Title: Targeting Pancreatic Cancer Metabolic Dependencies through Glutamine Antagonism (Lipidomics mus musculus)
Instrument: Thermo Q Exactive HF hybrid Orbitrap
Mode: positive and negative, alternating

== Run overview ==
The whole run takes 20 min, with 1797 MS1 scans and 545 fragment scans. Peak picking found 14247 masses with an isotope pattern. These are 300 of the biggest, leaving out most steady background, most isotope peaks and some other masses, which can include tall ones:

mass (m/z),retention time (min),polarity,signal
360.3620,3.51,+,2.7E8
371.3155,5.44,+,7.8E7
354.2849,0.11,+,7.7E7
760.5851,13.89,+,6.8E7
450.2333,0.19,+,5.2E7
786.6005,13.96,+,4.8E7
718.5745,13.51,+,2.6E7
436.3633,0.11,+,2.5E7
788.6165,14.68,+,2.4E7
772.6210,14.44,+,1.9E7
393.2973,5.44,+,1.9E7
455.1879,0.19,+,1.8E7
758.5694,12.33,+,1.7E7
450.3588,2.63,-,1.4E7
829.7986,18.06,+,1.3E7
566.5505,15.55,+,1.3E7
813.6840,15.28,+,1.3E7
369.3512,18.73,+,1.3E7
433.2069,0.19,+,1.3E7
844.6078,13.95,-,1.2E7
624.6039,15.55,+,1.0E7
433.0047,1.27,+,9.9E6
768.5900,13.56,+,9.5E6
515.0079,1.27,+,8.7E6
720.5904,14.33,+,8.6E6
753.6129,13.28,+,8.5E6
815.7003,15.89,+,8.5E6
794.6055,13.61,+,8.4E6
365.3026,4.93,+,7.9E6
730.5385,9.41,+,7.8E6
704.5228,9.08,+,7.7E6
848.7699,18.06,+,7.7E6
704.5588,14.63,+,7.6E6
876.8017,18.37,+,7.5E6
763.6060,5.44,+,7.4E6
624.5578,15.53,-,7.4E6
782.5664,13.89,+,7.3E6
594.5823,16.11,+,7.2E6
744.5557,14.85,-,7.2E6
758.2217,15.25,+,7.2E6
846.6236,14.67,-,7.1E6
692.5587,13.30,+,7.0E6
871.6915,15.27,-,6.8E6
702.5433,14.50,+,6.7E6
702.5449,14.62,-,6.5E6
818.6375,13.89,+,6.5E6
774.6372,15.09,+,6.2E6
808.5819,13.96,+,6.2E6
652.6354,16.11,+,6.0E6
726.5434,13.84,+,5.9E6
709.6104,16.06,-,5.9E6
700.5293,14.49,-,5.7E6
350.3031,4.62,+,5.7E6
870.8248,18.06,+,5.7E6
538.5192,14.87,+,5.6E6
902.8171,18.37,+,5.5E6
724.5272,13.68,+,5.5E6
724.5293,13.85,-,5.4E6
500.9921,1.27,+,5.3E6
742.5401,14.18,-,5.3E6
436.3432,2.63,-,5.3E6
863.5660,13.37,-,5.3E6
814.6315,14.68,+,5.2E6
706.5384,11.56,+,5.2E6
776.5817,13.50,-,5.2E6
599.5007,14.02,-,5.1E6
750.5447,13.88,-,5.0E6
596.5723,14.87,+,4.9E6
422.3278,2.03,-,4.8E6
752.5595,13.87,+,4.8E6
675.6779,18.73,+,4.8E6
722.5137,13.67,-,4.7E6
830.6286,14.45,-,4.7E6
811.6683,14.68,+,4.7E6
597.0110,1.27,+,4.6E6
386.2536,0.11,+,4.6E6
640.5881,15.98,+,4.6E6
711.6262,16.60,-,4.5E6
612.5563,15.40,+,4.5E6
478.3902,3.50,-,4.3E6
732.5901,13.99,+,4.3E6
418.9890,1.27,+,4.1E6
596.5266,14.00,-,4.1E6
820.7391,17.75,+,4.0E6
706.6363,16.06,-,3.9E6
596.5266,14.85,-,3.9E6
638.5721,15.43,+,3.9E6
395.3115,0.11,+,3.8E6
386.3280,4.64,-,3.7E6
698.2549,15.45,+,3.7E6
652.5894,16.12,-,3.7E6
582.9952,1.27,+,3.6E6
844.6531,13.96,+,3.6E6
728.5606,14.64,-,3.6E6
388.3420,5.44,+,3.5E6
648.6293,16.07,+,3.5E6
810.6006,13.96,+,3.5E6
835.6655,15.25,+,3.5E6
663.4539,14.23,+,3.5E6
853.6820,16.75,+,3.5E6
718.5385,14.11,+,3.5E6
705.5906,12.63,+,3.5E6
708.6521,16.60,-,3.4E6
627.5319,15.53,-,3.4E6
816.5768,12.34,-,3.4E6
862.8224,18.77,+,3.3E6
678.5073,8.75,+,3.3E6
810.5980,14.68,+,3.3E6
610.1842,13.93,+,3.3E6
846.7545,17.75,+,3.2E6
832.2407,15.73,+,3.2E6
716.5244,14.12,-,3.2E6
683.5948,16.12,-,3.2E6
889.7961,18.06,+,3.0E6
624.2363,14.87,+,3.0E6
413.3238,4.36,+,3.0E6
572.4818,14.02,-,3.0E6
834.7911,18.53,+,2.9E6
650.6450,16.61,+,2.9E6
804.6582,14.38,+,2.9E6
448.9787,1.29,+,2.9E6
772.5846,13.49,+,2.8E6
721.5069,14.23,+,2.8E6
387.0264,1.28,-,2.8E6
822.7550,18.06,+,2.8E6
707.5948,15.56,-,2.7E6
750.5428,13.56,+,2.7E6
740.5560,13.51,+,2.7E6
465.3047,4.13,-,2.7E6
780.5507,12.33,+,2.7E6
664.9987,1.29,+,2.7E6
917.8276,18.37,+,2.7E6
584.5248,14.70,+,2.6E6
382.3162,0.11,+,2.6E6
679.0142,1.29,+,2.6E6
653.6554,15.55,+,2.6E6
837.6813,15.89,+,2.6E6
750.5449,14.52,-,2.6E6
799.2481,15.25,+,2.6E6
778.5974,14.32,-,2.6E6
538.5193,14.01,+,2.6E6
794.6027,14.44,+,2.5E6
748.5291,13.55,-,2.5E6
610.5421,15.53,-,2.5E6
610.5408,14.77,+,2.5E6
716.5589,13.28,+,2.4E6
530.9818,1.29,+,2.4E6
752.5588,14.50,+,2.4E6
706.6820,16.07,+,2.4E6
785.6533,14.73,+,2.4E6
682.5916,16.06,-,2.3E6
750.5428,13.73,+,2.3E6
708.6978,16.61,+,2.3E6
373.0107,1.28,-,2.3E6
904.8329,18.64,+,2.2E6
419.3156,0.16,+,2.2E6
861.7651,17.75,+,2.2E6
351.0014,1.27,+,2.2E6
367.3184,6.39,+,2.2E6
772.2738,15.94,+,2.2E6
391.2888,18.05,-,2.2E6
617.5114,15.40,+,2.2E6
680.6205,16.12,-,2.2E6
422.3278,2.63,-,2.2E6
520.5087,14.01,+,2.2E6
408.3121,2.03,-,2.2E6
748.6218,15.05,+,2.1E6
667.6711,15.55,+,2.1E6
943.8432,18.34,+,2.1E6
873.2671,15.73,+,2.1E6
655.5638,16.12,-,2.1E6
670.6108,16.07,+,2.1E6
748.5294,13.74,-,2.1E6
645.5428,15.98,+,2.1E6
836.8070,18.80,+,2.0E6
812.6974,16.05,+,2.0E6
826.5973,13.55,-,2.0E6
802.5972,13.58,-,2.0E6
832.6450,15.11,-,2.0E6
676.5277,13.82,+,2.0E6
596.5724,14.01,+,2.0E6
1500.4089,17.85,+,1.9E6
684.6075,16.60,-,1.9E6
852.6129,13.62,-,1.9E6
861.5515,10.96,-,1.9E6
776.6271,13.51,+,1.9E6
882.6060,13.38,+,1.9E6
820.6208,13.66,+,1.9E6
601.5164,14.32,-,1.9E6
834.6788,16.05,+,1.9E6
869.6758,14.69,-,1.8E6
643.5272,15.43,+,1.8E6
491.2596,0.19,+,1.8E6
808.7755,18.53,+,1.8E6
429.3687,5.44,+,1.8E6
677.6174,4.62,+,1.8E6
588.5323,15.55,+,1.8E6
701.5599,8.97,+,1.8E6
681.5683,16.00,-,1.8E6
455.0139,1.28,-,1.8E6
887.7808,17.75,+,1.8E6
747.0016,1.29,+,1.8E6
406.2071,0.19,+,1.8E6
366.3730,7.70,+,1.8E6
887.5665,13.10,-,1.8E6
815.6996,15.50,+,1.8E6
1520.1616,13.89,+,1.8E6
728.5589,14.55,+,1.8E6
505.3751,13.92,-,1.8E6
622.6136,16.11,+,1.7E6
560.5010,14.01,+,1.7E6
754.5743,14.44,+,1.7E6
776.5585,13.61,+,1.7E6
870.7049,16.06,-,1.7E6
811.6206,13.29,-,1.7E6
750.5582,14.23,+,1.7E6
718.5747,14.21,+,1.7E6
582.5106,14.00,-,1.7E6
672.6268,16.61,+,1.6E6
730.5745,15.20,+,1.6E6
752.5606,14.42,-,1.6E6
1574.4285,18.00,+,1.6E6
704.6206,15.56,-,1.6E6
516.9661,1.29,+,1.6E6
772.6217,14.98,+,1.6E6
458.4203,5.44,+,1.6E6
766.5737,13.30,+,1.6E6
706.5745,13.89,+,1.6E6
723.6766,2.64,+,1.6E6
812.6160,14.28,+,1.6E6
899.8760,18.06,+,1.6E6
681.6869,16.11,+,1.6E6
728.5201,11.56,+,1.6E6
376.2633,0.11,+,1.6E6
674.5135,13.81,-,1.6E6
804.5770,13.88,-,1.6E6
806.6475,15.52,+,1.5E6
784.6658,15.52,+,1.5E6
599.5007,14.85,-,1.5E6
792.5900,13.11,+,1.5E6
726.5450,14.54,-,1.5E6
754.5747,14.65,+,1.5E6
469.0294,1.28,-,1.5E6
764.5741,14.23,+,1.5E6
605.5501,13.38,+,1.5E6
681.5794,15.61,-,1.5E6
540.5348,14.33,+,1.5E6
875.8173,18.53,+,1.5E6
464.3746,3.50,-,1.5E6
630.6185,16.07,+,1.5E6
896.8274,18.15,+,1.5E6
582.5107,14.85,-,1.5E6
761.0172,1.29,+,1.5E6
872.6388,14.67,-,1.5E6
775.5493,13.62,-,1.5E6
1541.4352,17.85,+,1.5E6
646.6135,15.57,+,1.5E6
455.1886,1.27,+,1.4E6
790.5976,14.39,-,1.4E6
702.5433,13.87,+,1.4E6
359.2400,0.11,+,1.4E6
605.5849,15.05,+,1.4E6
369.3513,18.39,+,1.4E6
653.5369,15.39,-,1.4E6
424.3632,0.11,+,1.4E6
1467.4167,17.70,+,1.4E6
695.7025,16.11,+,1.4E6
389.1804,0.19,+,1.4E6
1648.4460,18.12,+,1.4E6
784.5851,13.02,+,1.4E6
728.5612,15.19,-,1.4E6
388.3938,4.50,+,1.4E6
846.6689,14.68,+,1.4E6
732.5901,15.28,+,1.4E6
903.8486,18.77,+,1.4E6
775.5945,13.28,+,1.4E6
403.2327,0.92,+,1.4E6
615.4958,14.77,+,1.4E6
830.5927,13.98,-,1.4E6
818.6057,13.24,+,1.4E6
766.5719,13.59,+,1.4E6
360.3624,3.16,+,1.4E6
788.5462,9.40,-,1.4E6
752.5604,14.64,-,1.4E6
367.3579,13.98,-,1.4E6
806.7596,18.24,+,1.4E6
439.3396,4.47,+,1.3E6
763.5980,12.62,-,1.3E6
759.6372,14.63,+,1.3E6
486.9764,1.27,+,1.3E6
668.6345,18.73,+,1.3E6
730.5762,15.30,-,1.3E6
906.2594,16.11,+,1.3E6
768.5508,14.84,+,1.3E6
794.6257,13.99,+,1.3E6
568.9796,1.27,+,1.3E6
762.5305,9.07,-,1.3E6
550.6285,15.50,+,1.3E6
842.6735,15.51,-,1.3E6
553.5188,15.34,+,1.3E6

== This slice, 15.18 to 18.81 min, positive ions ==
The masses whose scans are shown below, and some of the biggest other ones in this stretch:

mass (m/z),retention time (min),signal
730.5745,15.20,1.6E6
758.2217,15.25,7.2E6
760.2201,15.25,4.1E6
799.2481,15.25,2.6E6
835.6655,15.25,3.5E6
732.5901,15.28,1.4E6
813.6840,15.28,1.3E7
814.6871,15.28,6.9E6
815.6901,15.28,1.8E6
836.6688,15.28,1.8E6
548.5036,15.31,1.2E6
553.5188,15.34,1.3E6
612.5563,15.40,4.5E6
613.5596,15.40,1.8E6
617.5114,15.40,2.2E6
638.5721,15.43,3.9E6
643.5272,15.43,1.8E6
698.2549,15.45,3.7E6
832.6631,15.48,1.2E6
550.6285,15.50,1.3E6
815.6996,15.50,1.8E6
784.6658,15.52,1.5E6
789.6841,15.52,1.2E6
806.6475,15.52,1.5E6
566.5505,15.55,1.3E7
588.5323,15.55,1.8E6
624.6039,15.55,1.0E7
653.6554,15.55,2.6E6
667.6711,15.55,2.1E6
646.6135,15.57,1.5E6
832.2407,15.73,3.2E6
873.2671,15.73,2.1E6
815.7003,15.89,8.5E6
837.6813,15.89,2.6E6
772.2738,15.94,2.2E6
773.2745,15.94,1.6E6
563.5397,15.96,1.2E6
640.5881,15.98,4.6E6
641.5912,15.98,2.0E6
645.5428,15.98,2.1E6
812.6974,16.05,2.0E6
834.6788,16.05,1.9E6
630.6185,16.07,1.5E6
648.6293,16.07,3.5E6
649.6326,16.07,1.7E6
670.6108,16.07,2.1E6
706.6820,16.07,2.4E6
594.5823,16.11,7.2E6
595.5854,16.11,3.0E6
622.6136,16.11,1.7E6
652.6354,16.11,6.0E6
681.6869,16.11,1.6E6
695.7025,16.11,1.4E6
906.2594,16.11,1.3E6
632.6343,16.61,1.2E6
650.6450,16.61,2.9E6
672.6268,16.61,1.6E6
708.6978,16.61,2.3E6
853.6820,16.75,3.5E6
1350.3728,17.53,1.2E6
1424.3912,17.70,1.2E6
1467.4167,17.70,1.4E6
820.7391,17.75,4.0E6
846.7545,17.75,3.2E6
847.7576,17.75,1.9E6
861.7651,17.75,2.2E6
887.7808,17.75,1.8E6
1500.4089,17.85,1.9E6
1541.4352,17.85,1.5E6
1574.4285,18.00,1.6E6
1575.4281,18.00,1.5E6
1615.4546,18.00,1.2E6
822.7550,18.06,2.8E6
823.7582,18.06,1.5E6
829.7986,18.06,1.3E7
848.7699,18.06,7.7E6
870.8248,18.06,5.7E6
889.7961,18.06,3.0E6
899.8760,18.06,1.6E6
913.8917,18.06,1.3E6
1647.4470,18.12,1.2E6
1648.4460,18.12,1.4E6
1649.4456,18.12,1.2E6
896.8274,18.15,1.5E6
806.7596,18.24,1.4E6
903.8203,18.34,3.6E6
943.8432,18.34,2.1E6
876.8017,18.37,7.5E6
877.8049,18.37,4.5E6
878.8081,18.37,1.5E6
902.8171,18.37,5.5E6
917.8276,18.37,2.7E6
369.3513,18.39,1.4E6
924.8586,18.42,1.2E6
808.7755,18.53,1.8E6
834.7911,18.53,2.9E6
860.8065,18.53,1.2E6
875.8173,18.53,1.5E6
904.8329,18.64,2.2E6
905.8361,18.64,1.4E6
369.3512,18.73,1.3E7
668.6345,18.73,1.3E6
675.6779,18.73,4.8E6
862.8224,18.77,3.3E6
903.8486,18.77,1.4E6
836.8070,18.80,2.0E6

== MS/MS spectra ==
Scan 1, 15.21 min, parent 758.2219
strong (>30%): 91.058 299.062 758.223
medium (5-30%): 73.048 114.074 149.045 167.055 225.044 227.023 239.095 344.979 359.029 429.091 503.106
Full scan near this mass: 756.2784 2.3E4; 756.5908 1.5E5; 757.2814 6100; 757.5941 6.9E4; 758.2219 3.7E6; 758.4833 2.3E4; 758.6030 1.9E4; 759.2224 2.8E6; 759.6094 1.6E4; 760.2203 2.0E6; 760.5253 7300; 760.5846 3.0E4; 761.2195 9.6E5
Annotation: Likely siloxane background ion.

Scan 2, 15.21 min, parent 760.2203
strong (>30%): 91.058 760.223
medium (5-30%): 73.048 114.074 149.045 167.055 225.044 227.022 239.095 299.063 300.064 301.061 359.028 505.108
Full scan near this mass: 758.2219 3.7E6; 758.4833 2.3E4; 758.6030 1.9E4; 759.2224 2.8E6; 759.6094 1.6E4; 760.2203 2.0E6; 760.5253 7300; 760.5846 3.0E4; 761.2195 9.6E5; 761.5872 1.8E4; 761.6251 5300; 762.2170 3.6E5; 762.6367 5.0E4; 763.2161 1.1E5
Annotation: Likely siloxane background ion.

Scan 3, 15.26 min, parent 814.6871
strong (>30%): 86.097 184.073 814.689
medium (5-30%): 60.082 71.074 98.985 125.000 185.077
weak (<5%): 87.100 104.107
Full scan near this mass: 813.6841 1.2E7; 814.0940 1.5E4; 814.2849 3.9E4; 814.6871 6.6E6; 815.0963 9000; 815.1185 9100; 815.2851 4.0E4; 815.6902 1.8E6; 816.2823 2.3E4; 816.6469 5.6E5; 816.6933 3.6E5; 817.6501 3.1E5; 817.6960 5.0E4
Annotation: Composition C47H94N2O6P+; not identified further. What was isolated is the M+1 isotope of that ion.

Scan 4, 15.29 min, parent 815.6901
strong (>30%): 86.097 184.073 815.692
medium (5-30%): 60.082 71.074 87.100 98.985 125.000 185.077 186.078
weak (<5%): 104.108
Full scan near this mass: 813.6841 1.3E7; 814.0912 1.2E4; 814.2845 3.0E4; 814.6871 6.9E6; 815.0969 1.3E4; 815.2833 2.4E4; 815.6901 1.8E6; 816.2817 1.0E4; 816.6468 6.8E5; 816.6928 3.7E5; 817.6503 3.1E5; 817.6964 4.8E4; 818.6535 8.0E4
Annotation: Composition C47H94N2O6P+; not identified further. What was isolated is the M+2 isotope of that ion.

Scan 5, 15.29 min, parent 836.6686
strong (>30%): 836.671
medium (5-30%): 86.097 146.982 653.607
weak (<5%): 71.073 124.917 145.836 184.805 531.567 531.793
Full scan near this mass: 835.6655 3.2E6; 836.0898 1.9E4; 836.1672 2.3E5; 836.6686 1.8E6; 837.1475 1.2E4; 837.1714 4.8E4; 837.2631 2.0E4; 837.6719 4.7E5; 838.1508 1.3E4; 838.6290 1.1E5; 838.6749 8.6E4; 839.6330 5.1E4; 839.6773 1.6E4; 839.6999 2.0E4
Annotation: Probably SM 42:2;O2, C47H93N2O6P, as [M+Na]+. What was isolated is the M+1 isotope of that ion.

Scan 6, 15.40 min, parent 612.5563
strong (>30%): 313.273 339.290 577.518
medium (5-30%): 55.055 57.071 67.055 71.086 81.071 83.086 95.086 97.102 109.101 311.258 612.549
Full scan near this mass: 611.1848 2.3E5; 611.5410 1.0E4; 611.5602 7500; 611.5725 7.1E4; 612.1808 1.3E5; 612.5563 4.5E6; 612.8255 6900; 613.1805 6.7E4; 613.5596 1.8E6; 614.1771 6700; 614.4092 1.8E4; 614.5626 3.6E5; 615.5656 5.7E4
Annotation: Composition C37H74NO5+; not identified further.

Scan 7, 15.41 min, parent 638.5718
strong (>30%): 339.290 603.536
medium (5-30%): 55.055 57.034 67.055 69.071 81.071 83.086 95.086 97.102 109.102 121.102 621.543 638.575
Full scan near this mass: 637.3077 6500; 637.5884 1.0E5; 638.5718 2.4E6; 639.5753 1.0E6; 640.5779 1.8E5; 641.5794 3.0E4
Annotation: Fragments are those of a diacylglycerol. Mass fits DG 18:1_18:1, C39H72O5, as [M+NH4]+. Chain lengths come from the fragments; sn-positions and double-bond positions are open.
Annotated peaks:
  638.575 C39H76NO5+ (precursor)
  121.102 C9H13+
  109.102 C8H13+
  97.102 C7H13+
  95.086 C7H11+
  83.086 C6H11+
  81.071 C6H9+
  69.071 C5H9+
  67.055 C5H7+
  57.034 C3H5O+
  55.055 C4H7+

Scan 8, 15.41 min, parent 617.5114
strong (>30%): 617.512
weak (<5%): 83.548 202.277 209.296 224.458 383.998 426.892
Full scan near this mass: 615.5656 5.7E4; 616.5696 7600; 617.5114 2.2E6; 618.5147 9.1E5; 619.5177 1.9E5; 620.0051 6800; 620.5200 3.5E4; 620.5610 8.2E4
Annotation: Composition C37H70NaO5+; not identified further. Another ion of the same compound would help confirm this.

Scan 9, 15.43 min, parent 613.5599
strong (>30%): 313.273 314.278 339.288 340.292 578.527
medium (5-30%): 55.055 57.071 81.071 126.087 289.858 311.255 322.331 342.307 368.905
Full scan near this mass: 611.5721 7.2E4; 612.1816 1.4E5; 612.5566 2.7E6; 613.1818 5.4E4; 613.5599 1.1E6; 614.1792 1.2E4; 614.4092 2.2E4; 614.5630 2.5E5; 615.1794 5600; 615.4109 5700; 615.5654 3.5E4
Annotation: Composition C37H74NO5+; not identified further. What was isolated is the M+1 isotope of that ion.

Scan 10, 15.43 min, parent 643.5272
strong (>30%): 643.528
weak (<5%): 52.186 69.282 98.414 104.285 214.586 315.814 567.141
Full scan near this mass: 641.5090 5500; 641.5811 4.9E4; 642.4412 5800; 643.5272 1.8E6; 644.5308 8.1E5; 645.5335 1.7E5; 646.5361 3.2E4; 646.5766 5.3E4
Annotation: Appears at about the same time as scan 7, and together they fit one molecule, C39H72O5, as [M+NH4]+ there and [M+Na]+ here. That would make the ion C39H72NaO5+.

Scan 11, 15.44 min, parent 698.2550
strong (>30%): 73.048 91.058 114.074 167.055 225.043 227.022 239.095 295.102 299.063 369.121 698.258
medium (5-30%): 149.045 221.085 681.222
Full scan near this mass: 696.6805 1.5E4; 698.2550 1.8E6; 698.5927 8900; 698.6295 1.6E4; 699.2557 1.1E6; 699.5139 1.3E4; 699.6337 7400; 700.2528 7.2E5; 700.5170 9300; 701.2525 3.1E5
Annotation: Likely siloxane background ion.

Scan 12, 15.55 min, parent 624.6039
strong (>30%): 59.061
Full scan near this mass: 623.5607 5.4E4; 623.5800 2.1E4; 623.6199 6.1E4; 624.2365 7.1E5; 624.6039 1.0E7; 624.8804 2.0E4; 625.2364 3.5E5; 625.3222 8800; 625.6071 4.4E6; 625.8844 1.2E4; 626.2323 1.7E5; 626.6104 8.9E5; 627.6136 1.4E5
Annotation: By mass alone: 59.061 C2H7N2+. Ranked ion formulas (unconfirmed): C38H78N3O3+, score 0.16. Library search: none.

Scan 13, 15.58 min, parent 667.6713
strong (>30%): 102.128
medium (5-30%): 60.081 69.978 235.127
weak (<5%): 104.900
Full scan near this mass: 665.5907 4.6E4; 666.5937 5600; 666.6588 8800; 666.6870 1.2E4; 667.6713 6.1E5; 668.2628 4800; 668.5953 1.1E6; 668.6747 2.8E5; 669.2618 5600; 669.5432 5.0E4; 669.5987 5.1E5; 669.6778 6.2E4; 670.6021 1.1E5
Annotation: Ranked ion formulas (unconfirmed): C42H87N2O3+, score 0.80. The first would be C42H86N2O3 as [M+H]+. Assuming C42H87N2O3+: peaks explained: 102.128 C6H16N+, 60.081 C3H10N+. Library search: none.

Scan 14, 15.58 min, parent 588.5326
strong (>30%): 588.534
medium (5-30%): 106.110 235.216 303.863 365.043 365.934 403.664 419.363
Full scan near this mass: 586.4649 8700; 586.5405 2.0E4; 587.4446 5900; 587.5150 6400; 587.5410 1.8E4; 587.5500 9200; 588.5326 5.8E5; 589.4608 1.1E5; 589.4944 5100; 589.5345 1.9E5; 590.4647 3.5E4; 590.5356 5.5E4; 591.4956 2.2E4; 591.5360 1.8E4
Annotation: Composition C36H71NNaO3+; not identified further. Another ion of the same compound would help confirm this.

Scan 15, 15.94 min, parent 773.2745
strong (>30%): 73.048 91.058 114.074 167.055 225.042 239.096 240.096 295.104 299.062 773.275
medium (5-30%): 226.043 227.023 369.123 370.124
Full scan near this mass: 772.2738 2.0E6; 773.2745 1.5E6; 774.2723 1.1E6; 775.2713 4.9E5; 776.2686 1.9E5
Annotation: Likely siloxane background ion.

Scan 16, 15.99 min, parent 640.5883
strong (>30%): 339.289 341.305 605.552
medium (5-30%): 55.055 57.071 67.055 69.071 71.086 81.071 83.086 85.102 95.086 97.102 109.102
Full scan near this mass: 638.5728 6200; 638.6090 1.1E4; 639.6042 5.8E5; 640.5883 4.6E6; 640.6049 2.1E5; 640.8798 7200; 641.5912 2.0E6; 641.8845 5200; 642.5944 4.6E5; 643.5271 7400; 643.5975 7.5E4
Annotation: Lipid: DG 18:0_18:1 (C39H74O5, [M+NH4]+).
Annotated peaks:
  109.102 C8H13+
  97.102 C7H13+
  95.086 C7H11+
  85.102 C6H13+
  83.086 C6H11+
  81.071 C6H9+
  71.086 C5H11+
  69.071 C5H9+
  67.055 C5H7+
  57.071 C4H9+
  55.055 C4H7+

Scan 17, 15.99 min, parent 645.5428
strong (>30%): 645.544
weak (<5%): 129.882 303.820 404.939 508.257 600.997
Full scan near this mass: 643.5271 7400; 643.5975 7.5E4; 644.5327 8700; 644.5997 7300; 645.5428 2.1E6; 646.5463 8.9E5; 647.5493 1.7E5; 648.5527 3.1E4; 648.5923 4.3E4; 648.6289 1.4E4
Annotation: Elutes with scan 16, and the two masses fit one molecule, C39H74O5, as [M+NH4]+ there and [M+Na]+ here. So this ion is probably C39H74NaO5+.

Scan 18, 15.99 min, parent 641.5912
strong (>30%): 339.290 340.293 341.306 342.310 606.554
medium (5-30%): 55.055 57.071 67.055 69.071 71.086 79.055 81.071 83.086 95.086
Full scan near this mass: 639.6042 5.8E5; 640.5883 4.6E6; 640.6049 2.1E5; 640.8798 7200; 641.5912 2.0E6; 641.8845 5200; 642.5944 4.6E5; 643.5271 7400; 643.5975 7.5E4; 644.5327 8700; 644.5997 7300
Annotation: Composition C39H78NO5+; not identified further. What was isolated is the M+1 isotope of that ion.

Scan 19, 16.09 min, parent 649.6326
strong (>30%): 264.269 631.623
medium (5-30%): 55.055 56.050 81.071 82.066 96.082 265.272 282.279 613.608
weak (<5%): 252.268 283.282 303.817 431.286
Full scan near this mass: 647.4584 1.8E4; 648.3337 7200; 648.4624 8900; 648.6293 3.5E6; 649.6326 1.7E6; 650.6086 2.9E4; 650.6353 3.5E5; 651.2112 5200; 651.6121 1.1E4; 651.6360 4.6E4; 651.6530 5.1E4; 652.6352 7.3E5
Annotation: Composition C42H82NO3+; not identified further. What was isolated is the M+1 isotope of that ion.

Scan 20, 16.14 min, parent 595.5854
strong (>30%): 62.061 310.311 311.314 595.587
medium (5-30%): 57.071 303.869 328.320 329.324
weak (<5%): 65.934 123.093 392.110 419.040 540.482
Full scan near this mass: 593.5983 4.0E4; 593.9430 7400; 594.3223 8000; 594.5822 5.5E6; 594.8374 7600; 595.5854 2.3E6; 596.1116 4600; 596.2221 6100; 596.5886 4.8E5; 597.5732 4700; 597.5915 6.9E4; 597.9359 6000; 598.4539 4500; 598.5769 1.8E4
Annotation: Composition C38H76NO3+; not identified further. What was isolated is the M+1 isotope of that ion.

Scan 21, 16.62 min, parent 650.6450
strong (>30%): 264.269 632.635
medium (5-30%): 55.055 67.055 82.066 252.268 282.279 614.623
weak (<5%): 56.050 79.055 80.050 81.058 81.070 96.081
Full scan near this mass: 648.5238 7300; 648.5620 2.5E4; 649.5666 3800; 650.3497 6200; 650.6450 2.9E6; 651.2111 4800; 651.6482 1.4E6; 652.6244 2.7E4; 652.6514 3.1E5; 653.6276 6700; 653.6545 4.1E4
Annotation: Composition C42H84NO3+; not identified further.

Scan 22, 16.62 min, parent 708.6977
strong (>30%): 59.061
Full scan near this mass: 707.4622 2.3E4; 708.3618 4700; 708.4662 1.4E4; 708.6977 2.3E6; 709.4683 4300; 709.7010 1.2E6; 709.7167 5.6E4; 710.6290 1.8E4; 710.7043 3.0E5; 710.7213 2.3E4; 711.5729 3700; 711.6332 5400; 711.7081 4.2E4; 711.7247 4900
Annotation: By mass alone: 59.061 C2H7N2+. Ranked ion formulas (unconfirmed): C44H90N3O3+, score 0.15. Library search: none.

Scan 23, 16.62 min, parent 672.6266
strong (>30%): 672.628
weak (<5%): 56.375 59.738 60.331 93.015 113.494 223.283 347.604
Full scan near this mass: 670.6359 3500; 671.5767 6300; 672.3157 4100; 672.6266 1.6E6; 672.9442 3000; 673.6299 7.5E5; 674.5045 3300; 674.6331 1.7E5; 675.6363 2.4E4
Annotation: Elutes with scan 21, and together they fit one molecule, C42H83NO3, as [M+H]+ there and [M+Na]+ here. So this ion is probably C42H83NNaO3+.

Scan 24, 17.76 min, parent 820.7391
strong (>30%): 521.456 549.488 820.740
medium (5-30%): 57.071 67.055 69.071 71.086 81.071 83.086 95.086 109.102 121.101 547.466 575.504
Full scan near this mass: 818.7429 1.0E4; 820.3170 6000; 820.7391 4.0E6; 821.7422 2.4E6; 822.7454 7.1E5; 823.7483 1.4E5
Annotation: Composition C51H98NO6+; not identified further. Likely class: Glycerolipids.
Annotated peaks:
  820.740 C51H98NO6+ (precursor)
  121.101 C9H13+
  109.102 C8H13+
  95.086 C7H11+
  83.086 C6H11+
  81.071 C6H9+
  71.086 C5H11+
  69.071 C5H9+
  67.055 C5H7+
  57.071 C4H9+

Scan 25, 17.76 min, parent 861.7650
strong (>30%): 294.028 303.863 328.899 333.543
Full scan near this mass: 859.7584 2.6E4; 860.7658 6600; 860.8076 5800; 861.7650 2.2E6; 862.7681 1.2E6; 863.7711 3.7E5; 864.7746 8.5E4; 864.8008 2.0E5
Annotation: Composition C53H101N2O6+; not identified further. Another ion of the same compound would help confirm this. Much of the strong signal is not assigned to this ion.

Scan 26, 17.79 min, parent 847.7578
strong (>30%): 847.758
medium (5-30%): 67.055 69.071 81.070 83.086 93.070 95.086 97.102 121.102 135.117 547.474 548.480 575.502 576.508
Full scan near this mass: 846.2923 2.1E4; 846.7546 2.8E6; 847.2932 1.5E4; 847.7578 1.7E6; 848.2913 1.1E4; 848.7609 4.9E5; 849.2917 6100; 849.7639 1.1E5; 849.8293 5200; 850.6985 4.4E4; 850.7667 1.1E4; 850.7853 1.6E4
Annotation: Composition C53H100NO6+; not identified further. Likely class: Glycerolipids. What was isolated is the M+1 isotope of that ion.

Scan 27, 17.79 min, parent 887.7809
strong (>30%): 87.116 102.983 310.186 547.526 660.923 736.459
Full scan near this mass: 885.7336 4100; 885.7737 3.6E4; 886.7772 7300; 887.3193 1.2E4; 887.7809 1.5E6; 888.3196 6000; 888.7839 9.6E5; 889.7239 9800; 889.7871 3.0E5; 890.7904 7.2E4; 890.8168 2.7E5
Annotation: Composition C55H103N2O6+; not identified further. Another ion of the same compound would help confirm this. Much of the strong signal is not assigned to this ion.

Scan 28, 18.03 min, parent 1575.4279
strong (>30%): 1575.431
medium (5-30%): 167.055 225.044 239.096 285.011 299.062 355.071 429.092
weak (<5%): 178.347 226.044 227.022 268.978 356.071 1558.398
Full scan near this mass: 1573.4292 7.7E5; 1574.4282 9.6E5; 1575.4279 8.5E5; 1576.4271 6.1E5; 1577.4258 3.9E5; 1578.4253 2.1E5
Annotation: Likely siloxane background ion.

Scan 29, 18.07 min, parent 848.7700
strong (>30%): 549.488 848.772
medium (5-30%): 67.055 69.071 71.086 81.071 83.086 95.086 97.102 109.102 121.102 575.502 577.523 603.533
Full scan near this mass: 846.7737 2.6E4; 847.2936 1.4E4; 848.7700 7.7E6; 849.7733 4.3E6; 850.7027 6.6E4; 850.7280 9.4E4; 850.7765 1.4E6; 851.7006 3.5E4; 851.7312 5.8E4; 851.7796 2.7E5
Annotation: Composition C53H102NO6+; not identified further. Likely class: Glycerolipids.
Annotated peaks:
  848.772 C53H102NO6+ (precursor)
  577.523 C37H69O4+
  121.102 C9H13+
  109.102 C8H13+
  97.102 C7H13+
  95.086 C7H11+
  83.086 C6H11+
  81.071 C6H9+
  71.086 C5H11+
  69.071 C5H9+
  67.055 C5H7+

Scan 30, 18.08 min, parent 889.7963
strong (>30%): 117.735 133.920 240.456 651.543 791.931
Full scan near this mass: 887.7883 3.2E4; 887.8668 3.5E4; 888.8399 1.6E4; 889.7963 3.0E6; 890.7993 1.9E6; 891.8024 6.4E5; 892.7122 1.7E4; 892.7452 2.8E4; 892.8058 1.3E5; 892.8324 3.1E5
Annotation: Ion formula probably C55H105N2O6+. Another ion of the same compound would help confirm this. Much of the strong signal is not assigned to this ion.

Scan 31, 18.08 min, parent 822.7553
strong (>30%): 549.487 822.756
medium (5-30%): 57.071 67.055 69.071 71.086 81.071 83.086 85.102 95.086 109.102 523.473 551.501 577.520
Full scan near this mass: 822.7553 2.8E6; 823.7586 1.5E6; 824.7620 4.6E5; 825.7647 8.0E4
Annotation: Composition C51H100NO6+; not identified further. Likely class: Glycerolipids.
Annotated peaks:
  822.756 C51H100NO6+ (precursor)
  109.102 C8H13+
  95.086 C7H11+
  85.102 C6H13+
  83.086 C6H11+
  81.071 C6H9+
  71.086 C5H11+
  69.071 C5H9+
  67.055 C5H7+
  57.071 C4H9+

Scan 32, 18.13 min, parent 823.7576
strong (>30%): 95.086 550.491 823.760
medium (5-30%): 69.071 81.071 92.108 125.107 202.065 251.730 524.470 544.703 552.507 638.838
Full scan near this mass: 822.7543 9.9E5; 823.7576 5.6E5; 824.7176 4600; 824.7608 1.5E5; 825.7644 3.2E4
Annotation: Composition C51H100NO6+; not identified further. What was isolated is the M+1 isotope of that ion.

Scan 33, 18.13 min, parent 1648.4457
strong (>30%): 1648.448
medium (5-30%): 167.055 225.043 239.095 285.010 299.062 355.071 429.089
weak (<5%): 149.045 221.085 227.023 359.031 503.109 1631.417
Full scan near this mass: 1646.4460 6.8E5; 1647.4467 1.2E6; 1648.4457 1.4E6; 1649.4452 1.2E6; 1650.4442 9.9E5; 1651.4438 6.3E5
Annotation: Likely siloxane background ion.

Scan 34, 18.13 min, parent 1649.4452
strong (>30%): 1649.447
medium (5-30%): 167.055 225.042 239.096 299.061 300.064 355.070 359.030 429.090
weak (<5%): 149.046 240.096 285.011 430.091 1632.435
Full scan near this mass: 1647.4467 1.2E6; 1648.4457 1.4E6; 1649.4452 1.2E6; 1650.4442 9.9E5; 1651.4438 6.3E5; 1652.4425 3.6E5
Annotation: Likely siloxane background ion.

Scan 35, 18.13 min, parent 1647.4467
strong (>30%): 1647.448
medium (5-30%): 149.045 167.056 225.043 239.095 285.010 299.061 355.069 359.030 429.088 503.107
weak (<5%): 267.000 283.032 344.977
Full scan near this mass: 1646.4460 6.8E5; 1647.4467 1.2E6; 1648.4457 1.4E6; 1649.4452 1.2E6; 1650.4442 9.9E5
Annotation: Likely siloxane background ion.

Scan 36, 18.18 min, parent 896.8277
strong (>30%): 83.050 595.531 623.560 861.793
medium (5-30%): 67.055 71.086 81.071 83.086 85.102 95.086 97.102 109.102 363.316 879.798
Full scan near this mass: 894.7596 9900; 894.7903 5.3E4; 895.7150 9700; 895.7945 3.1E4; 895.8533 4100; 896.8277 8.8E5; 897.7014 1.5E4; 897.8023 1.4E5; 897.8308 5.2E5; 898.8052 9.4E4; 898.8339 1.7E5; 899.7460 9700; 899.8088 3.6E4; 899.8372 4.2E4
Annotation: By mass alone: 109.102 C8H13+, 95.086 C7H11+, 85.102 C6H13+, 83.086 C6H11+, 83.050 C5H7O+, 81.071 C6H9+, 71.086 C5H11+. No formula scored well. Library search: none.

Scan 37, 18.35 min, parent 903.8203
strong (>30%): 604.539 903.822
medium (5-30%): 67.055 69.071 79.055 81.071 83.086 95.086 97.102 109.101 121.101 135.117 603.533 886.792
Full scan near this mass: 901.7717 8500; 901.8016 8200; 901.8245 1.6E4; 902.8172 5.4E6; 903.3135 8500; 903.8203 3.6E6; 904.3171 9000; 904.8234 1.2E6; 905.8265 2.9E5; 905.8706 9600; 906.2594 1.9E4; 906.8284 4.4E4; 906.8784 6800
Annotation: Composition C57H108NO6+; not identified further. Likely class: Glycerolipids. What was isolated is the M+1 isotope of that ion.

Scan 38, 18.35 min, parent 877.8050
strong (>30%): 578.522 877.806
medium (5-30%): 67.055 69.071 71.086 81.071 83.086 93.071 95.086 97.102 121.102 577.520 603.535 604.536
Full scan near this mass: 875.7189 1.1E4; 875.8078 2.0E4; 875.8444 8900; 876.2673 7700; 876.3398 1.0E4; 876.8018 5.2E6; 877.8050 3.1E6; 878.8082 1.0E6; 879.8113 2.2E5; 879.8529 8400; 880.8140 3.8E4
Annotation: Composition C55H106NO6+; not identified further. Likely class: Glycerolipids. What was isolated is the M+1 isotope of that ion.

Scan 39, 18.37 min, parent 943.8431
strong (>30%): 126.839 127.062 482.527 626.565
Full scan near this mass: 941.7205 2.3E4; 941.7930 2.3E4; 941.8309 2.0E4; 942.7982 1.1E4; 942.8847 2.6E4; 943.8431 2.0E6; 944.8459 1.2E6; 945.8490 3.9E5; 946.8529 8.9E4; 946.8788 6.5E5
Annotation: Ion formula probably C59H111N2O6+. Another ion of the same compound would help confirm this.

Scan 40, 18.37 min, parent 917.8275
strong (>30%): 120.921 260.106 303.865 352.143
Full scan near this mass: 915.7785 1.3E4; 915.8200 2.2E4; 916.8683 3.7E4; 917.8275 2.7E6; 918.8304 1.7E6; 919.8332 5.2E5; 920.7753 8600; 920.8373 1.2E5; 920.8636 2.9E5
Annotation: Ion formula probably C57H109N2O6+. Another ion of the same compound would help confirm this. Much of the strong signal is not assigned to this ion.

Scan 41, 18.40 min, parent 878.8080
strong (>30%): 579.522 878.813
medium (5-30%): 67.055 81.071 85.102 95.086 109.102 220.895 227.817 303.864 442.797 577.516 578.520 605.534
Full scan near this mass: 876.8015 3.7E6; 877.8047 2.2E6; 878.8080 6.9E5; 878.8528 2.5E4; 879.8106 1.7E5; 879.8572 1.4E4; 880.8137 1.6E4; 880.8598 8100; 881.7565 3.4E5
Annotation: Ion formula probably C55H106NO6+. What was isolated is the M+2 isotope of that ion.

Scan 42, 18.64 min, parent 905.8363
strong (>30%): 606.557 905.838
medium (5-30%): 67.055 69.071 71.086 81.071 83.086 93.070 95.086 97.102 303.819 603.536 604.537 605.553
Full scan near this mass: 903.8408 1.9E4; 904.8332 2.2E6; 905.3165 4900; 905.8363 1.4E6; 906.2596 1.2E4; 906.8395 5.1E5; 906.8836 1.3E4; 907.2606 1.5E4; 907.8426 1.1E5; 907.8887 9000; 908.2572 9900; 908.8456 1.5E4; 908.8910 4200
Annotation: Composition C57H110NO6+; not identified further. Likely class: Glycerolipids. What was isolated is the M+1 isotope of that ion.

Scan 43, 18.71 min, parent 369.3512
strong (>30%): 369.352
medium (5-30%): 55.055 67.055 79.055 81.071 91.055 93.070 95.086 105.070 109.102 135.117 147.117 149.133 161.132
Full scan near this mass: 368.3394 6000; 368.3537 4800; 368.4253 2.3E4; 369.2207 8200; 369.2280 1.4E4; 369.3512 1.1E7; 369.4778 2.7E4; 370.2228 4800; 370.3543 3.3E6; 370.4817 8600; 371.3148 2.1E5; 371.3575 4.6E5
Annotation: Composition C27H45+; not identified further. Likely class: Steroids and steroid derivatives.
Candidates, with the chance of each:
  Cholestan-3-One, CC(C)CCCC(C)C1CCC2C3CCC4CC(=O)CCC4(C)C3CCC12C as [M+H-H2O]+ 18%
  5-beta-cholestan-3-beta,6-beta-diol, CC(C)CCCC(C)C1CCC2C3CC(O)C4CC(O)CCC4(C)C3CCC12C as [M+H-2H2O]+ 7%
  5beta-cholestane-3alpha,7alpha-diol, CC(C)CCCC(C)C1CCC2C3C(O)CC4CC(O)CCC4(C)C3CCC12C as [M+H-2H2O]+ 6%
  5alpha-Hydroxycholesterol, CC(C)CCCC(C)C1CCC2C3CCC4(O)CC(O)CCC4(C)C3CCC12C as [M+H-2H2O]+ 6%
  CC(C)CCCC(C)C1CCC2C3CCC4CC(O)CC(O)C4(C)C3CCC12C as [M+H-2H2O]+ 5%
  none of these 58%
Annotated peaks:
  369.352 C27H45+ (precursor)
  161.132 C12H17+
  149.133 C11H17+
  135.117 C10H15+
  109.102 C8H13+
  105.070 C8H9+
  95.086 C7H11+
  93.070 C7H9+
  91.055 C7H7+
  81.071 C6H9+
  79.055 C6H7+
  67.055 C5H7+
  55.055 C4H7+

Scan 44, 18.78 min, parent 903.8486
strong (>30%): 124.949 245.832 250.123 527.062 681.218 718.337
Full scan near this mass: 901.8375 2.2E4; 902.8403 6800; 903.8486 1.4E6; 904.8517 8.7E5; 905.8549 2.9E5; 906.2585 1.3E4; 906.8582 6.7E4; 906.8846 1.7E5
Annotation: Composition C57H111N2O5+; not identified further. Another ion of the same compound would help confirm this. Much of the strong signal is not assigned to this ion.

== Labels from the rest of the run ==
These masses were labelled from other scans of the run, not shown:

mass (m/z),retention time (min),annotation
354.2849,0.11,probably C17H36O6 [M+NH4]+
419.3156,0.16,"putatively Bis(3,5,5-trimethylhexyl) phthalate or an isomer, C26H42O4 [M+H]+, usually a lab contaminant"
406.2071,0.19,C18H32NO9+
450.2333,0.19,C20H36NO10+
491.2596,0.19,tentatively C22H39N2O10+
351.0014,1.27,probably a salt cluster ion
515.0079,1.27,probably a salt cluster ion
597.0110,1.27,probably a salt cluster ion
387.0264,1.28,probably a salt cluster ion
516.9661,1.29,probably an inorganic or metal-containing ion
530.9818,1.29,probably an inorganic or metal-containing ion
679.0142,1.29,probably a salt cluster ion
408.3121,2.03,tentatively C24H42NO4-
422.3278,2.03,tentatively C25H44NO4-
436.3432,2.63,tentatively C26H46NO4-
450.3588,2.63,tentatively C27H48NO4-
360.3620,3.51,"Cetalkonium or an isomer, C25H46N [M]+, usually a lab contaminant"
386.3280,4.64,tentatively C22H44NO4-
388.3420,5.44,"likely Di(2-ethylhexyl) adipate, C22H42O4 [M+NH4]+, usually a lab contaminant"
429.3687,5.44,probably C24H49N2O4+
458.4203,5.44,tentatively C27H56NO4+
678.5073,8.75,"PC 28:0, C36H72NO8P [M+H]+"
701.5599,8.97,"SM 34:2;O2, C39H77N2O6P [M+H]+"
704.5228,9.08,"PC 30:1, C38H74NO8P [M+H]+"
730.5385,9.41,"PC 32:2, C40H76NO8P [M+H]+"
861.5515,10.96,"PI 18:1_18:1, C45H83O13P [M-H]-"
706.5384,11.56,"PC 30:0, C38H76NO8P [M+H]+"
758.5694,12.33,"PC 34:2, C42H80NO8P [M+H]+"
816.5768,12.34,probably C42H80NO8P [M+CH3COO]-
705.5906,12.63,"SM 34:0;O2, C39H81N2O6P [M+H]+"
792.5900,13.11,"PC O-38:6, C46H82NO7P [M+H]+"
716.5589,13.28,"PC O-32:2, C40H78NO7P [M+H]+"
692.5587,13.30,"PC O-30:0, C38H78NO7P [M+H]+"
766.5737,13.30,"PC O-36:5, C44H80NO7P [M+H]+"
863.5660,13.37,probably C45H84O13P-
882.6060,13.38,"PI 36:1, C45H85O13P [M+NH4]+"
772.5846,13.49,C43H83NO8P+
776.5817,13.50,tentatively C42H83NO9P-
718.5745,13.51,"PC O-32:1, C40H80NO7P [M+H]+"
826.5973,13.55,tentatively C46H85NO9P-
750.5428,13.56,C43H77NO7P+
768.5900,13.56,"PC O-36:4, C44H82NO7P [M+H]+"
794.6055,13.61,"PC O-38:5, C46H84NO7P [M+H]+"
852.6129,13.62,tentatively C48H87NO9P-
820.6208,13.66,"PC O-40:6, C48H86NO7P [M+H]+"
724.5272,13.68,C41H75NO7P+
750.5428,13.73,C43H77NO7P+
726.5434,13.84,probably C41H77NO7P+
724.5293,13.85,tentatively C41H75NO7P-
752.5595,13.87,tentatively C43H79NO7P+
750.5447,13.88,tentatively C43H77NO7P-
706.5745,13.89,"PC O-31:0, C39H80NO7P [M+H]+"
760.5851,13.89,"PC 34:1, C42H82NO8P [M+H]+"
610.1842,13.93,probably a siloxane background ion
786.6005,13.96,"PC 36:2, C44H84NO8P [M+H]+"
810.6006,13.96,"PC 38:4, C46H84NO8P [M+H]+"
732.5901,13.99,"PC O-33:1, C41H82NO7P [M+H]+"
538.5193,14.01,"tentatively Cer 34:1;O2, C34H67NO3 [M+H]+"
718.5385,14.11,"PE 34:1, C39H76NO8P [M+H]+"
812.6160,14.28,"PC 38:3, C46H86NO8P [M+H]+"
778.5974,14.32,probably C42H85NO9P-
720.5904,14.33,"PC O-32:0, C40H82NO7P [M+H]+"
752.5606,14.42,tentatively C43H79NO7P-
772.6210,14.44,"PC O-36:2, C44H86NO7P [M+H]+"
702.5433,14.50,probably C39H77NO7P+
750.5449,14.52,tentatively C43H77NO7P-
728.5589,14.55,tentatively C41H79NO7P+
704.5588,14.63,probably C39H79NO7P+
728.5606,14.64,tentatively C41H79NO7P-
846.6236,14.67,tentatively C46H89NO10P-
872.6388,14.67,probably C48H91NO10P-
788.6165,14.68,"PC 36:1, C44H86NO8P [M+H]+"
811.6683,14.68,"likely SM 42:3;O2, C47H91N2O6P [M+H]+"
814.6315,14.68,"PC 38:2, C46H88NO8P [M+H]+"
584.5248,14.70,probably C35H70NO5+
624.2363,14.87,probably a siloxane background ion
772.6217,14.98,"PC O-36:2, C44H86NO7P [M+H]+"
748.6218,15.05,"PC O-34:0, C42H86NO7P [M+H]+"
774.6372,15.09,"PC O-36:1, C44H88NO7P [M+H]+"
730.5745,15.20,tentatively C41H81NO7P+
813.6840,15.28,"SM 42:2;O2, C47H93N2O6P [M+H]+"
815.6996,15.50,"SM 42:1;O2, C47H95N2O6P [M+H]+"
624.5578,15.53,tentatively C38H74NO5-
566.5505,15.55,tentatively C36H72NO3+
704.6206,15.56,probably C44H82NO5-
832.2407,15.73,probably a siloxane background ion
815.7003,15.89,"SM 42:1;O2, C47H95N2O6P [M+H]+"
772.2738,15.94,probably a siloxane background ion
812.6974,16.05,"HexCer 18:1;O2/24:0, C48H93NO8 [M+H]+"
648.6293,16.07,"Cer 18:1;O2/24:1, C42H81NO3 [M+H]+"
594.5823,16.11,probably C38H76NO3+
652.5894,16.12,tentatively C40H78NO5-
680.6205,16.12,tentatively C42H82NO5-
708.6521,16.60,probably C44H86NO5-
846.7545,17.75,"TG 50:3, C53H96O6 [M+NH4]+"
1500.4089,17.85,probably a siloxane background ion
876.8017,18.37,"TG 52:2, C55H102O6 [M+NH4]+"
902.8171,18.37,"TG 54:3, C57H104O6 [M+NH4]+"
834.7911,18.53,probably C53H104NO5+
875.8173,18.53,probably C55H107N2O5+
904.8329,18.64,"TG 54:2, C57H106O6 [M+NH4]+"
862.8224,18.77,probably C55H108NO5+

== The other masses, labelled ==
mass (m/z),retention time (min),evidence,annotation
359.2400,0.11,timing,probably [M+Na]+ of the molecule that gives 354.2849 (C17H36O6)
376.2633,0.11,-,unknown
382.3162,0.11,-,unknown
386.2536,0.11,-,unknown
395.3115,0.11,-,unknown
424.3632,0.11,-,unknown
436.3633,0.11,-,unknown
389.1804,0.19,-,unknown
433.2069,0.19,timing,probably [M+H]+ of the molecule that gives 450.2333 (C20H32O10)
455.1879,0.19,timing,probably [M+Na]+ of the molecule that gives 450.2333 (C20H32O10)
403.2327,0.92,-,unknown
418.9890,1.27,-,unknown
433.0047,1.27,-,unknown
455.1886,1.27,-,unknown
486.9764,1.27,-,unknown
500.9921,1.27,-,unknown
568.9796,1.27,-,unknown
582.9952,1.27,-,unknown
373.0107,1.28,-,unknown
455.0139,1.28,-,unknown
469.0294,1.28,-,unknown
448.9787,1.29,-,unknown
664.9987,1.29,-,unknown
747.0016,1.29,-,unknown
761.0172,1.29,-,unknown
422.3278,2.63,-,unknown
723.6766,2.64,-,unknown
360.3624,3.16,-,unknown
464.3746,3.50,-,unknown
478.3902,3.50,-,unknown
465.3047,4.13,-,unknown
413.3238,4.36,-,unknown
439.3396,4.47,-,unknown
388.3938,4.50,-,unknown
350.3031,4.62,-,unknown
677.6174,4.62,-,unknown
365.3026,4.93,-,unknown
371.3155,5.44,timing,"probably [M+H]+ of the molecule that gives 388.3420 (likely Di(2-ethylhexyl) adipate), usually a lab contaminant"
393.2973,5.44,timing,"probably [M+Na]+ of the molecule that gives 388.3420 (likely Di(2-ethylhexyl) adipate), usually a lab contaminant"
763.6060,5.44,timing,"probably [2M+Na]+ of the molecule that gives 388.3420 (likely Di(2-ethylhexyl) adipate), usually a lab contaminant"
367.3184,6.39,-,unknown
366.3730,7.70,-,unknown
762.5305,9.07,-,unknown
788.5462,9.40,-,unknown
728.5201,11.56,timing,probably [M+Na]+ of the molecule that gives 706.5384 (PC 30:0)
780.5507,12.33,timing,probably [M+Na]+ of the molecule that gives 758.5694 (PC 34:2)
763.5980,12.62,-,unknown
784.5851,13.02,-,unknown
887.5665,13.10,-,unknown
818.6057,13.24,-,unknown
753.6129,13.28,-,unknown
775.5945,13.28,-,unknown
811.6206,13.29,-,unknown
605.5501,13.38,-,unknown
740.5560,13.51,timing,probably [M+Na]+ of the molecule that gives 718.5745 (PC O-32:1)
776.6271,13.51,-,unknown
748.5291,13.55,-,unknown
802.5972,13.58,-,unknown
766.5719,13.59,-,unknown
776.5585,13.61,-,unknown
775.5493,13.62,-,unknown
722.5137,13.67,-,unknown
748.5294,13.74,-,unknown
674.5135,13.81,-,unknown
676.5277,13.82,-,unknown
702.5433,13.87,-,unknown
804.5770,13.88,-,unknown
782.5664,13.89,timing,probably [M+Na]+ of the molecule that gives 760.5851 (PC 34:1)
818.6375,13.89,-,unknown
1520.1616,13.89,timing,probably [2M+H]+ of the molecule that gives 760.5851 (PC 34:1)
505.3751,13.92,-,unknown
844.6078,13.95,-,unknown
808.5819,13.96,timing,probably [M+Na]+ of the molecule that gives 786.6005 (PC 36:2)
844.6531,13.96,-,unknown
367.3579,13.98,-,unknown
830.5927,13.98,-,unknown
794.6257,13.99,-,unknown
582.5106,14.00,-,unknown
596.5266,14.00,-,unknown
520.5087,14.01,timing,probably [M+H-H2O]+ of the molecule that gives 538.5193 (tentatively Cer 34:1;O2)
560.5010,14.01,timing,probably [M+Na]+ of the molecule that gives 538.5193 (tentatively Cer 34:1;O2)
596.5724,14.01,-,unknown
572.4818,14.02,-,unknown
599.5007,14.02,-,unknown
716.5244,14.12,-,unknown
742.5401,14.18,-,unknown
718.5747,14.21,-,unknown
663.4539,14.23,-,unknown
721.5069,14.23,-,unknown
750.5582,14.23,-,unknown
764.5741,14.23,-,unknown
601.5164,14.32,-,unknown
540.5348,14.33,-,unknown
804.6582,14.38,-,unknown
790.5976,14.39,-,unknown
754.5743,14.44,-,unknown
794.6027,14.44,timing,probably [M+Na]+ of the molecule that gives 772.6210 (PC O-36:2)
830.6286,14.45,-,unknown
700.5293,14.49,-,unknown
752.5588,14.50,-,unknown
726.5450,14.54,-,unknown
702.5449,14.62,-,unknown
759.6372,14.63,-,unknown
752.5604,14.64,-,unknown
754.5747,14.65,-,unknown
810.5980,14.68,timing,probably [M+Na]+ of the molecule that gives 788.6165 (PC 36:1)
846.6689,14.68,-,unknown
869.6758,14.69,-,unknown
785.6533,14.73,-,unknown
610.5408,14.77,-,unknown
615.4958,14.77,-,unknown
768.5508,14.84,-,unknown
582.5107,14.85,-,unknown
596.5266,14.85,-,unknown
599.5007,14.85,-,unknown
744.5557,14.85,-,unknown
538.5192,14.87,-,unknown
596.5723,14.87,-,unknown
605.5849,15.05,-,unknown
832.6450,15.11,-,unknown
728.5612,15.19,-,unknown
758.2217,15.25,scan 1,probably a siloxane background ion
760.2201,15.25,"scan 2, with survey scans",probably an isotope peak of 758.2217
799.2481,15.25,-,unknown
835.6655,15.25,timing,probably [M+Na]+ of the molecule that gives 813.6840 (SM 42:2;O2)
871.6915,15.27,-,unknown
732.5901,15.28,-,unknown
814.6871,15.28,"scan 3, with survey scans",probably an isotope peak of 813.6840
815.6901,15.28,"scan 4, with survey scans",probably an isotope peak of 813.6840
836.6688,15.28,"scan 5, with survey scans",probably an isotope peak of 835.6655
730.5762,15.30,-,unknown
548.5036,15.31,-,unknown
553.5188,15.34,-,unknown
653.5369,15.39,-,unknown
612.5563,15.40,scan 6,probably C37H74NO5+
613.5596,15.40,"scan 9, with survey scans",probably an isotope peak of 612.5563
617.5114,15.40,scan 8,probably C37H70NaO5+
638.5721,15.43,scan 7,"DG 18:1_18:1, C39H72O5 [M+NH4]+"
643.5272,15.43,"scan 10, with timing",probably [M+Na]+ of the molecule that gives 638.5721 (DG 18:1_18:1)
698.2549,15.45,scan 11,probably a siloxane background ion
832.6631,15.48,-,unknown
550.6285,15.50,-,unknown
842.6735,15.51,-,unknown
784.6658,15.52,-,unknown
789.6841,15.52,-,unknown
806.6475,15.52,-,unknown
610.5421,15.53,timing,probably [M+HCOO]- of the molecule that gives 624.5578 (tentatively C36H71NO3)
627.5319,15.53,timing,probably [M+NO3]- of the molecule that gives 624.5578 (tentatively C36H71NO3)
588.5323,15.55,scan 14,probably C36H71NNaO3+
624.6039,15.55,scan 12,unknown
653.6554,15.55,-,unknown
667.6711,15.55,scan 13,unknown
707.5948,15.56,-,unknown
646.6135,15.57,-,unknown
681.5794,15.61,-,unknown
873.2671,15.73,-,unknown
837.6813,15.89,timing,probably [M+Na]+ of the molecule that gives 815.7003 (SM 42:1;O2)
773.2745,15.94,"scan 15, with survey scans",probably an isotope peak of 772.2738
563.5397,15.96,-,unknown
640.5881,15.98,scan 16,"DG 18:0_18:1, C39H74O5 [M+NH4]+"
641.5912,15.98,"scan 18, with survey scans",probably an isotope peak of 640.5881
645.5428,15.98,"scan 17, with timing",probably [M+Na]+ of the molecule that gives 640.5881 (DG 18:0_18:1)
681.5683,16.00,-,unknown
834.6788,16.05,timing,probably [M+Na]+ of the molecule that gives 812.6974 (HexCer 18:1;O2/24:0)
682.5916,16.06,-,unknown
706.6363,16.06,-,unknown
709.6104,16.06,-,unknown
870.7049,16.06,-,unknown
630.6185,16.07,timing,probably [M+H-H2O]+ of the molecule that gives 648.6293 (Cer 18:1;O2/24:1)
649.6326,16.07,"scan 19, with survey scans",probably an isotope peak of 648.6293
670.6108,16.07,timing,probably [M+Na]+ of the molecule that gives 648.6293 (Cer 18:1;O2/24:1)
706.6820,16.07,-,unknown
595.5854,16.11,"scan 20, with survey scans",probably an isotope peak of 594.5823
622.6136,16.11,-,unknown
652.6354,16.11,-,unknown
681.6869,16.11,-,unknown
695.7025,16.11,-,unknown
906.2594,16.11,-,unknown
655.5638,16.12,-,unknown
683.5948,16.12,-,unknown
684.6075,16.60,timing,probably [M+Cl]- of the molecule that gives 708.6521 (C42H83NO3)
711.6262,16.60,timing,probably [M+NO3]- of the molecule that gives 708.6521 (C42H83NO3)
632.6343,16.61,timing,probably [M+H-H2O]+ of the molecule that gives 650.6450 (C42H83NO3)
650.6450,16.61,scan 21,"probably C42H84NO3+, which with 672.6268 and 632.6343 fits [M+H]+ of C42H83NO3"
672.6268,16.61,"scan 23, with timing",probably [M+Na]+ of the molecule that gives 650.6450 (C42H83NO3)
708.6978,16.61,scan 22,unknown
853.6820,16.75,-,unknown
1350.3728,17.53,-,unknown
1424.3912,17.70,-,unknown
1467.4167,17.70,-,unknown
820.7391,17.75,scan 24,C51H98NO6+
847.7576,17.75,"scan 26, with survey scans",probably an isotope peak of 846.7545
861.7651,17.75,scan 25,probably C53H101N2O6+ (the spectrum may be mixed)
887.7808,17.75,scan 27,probably C55H103N2O6+ (the spectrum may be mixed)
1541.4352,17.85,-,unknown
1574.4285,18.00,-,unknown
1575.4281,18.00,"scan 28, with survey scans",probably an isotope peak of 1574.4285
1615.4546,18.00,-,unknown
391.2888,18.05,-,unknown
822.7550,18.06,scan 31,C51H100NO6+
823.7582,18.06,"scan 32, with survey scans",probably an isotope peak of 822.7550
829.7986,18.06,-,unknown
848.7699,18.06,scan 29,C53H102NO6+
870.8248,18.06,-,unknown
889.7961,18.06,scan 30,tentatively C55H105N2O6+ (the spectrum may be mixed)
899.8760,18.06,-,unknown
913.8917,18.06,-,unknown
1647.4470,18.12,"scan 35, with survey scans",probably an isotope peak of 1646.4463
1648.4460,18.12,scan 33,probably a siloxane background ion
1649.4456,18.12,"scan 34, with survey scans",probably an isotope peak of 1648.4460
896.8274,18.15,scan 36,unknown
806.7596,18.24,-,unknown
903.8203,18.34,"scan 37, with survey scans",probably an isotope peak of 902.8171
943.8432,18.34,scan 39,tentatively C59H111N2O6+
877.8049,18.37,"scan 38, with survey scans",probably an isotope peak of 876.8017
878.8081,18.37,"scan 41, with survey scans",probably an isotope peak of 876.8017
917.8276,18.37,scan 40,tentatively C57H109N2O6+ (the spectrum may be mixed)
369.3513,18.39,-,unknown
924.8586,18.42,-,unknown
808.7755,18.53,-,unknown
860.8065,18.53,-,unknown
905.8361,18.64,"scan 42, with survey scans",probably an isotope peak of 904.8329
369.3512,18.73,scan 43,C27H45+
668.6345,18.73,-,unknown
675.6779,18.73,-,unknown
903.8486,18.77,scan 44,probably C57H111N2O5+ (the spectrum may be mixed)
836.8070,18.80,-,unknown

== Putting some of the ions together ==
- At 0.11 min, 2 masses probably come from one molecule, C17H36O6: 354.2849 [M+NH4]+ and 359.2400 [M+Na]+.
- At 0.19 min, 3 masses probably come from one molecule, C20H32O10: 450.2333 [M+NH4]+, 433.2069 [M+H]+ and 455.1879 [M+Na]+.
- At 5.44 min, 4 masses probably come from one molecule, likely Di(2-ethylhexyl) adipate (C22H42O4), usually a lab contaminant: 388.3420 [M+NH4]+, 371.3155 [M+H]+, 393.2973 [M+Na]+ and 763.6060 [2M+Na]+.
- At 11.56 min, 2 masses probably come from one molecule, PC 30:0 (C38H76NO8P): 706.5384 [M+H]+ and 728.5201 [M+Na]+.
- At 12.33 min, 2 masses probably come from one molecule, PC 34:2 (C42H80NO8P): 758.5694 [M+H]+ and 780.5507 [M+Na]+.
- At 13.51 min, 2 masses probably come from one molecule, PC O-32:1 (C40H80NO7P): 718.5745 [M+H]+ and 740.5560 [M+Na]+.
- At 13.89 min, 3 masses probably come from one molecule, PC 34:1 (C42H82NO8P): 760.5851 [M+H]+, 782.5664 [M+Na]+ and 1520.1616 [2M+H]+.
- At 13.96 min, 2 masses probably come from one molecule, PC 36:2 (C44H84NO8P): 786.6005 [M+H]+ and 808.5819 [M+Na]+.
- At 14.01 min, 3 masses probably come from one molecule, tentatively Cer 34:1;O2 (C34H67NO3): 538.5193 [M+H]+, 560.5010 [M+Na]+ and 520.5087 [M+H-H2O]+.
- At 14.44 min, 2 masses probably come from one molecule, PC O-36:2 (C44H86NO7P): 772.6210 [M+H]+ and 794.6027 [M+Na]+.
- At 14.68 min, 2 masses probably come from one molecule, PC 36:1 (C44H86NO8P): 788.6165 [M+H]+ and 810.5980 [M+Na]+.
- At 15.28 min, 2 masses probably come from one molecule, SM 42:2;O2 (C47H93N2O6P): 813.6840 [M+H]+ and 835.6655 [M+Na]+.
- At 15.43 min, 2 masses probably come from one molecule, DG 18:1_18:1 (C39H72O5): 638.5721 [M+NH4]+ and 643.5272 [M+Na]+.
- At 15.53 min, 3 masses probably come from one molecule, C36H71NO3: 624.5578 [M+CH3COO]-, 610.5421 [M+HCOO]- and 627.5319 [M+NO3]-.
- At 15.89 min, 2 masses probably come from one molecule, SM 42:1;O2 (C47H95N2O6P): 815.7003 [M+H]+ and 837.6813 [M+Na]+.
- At 15.98 min, 2 masses probably come from one molecule, DG 18:0_18:1 (C39H74O5): 640.5881 [M+NH4]+ and 645.5428 [M+Na]+.
- At 16.05 min, 2 masses probably come from one molecule, HexCer 18:1;O2/24:0 (C48H93NO8): 812.6974 [M+H]+ and 834.6788 [M+Na]+.
- At 16.07 min, 3 masses probably come from one molecule, Cer 18:1;O2/24:1 (C42H81NO3): 648.6293 [M+H]+, 670.6108 [M+Na]+ and 630.6185 [M+H-H2O]+.
- At 16.60 min, 3 masses probably come from one molecule, C42H83NO3: 708.6521 [M+CH3COO]-, 684.6075 [M+Cl]- and 711.6262 [M+NO3]-.
- At 16.61 min, 3 masses probably come from one molecule, C42H83NO3: 650.6450 [M+H]+, 672.6268 [M+Na]+ and 632.6343 [M+H-H2O]+.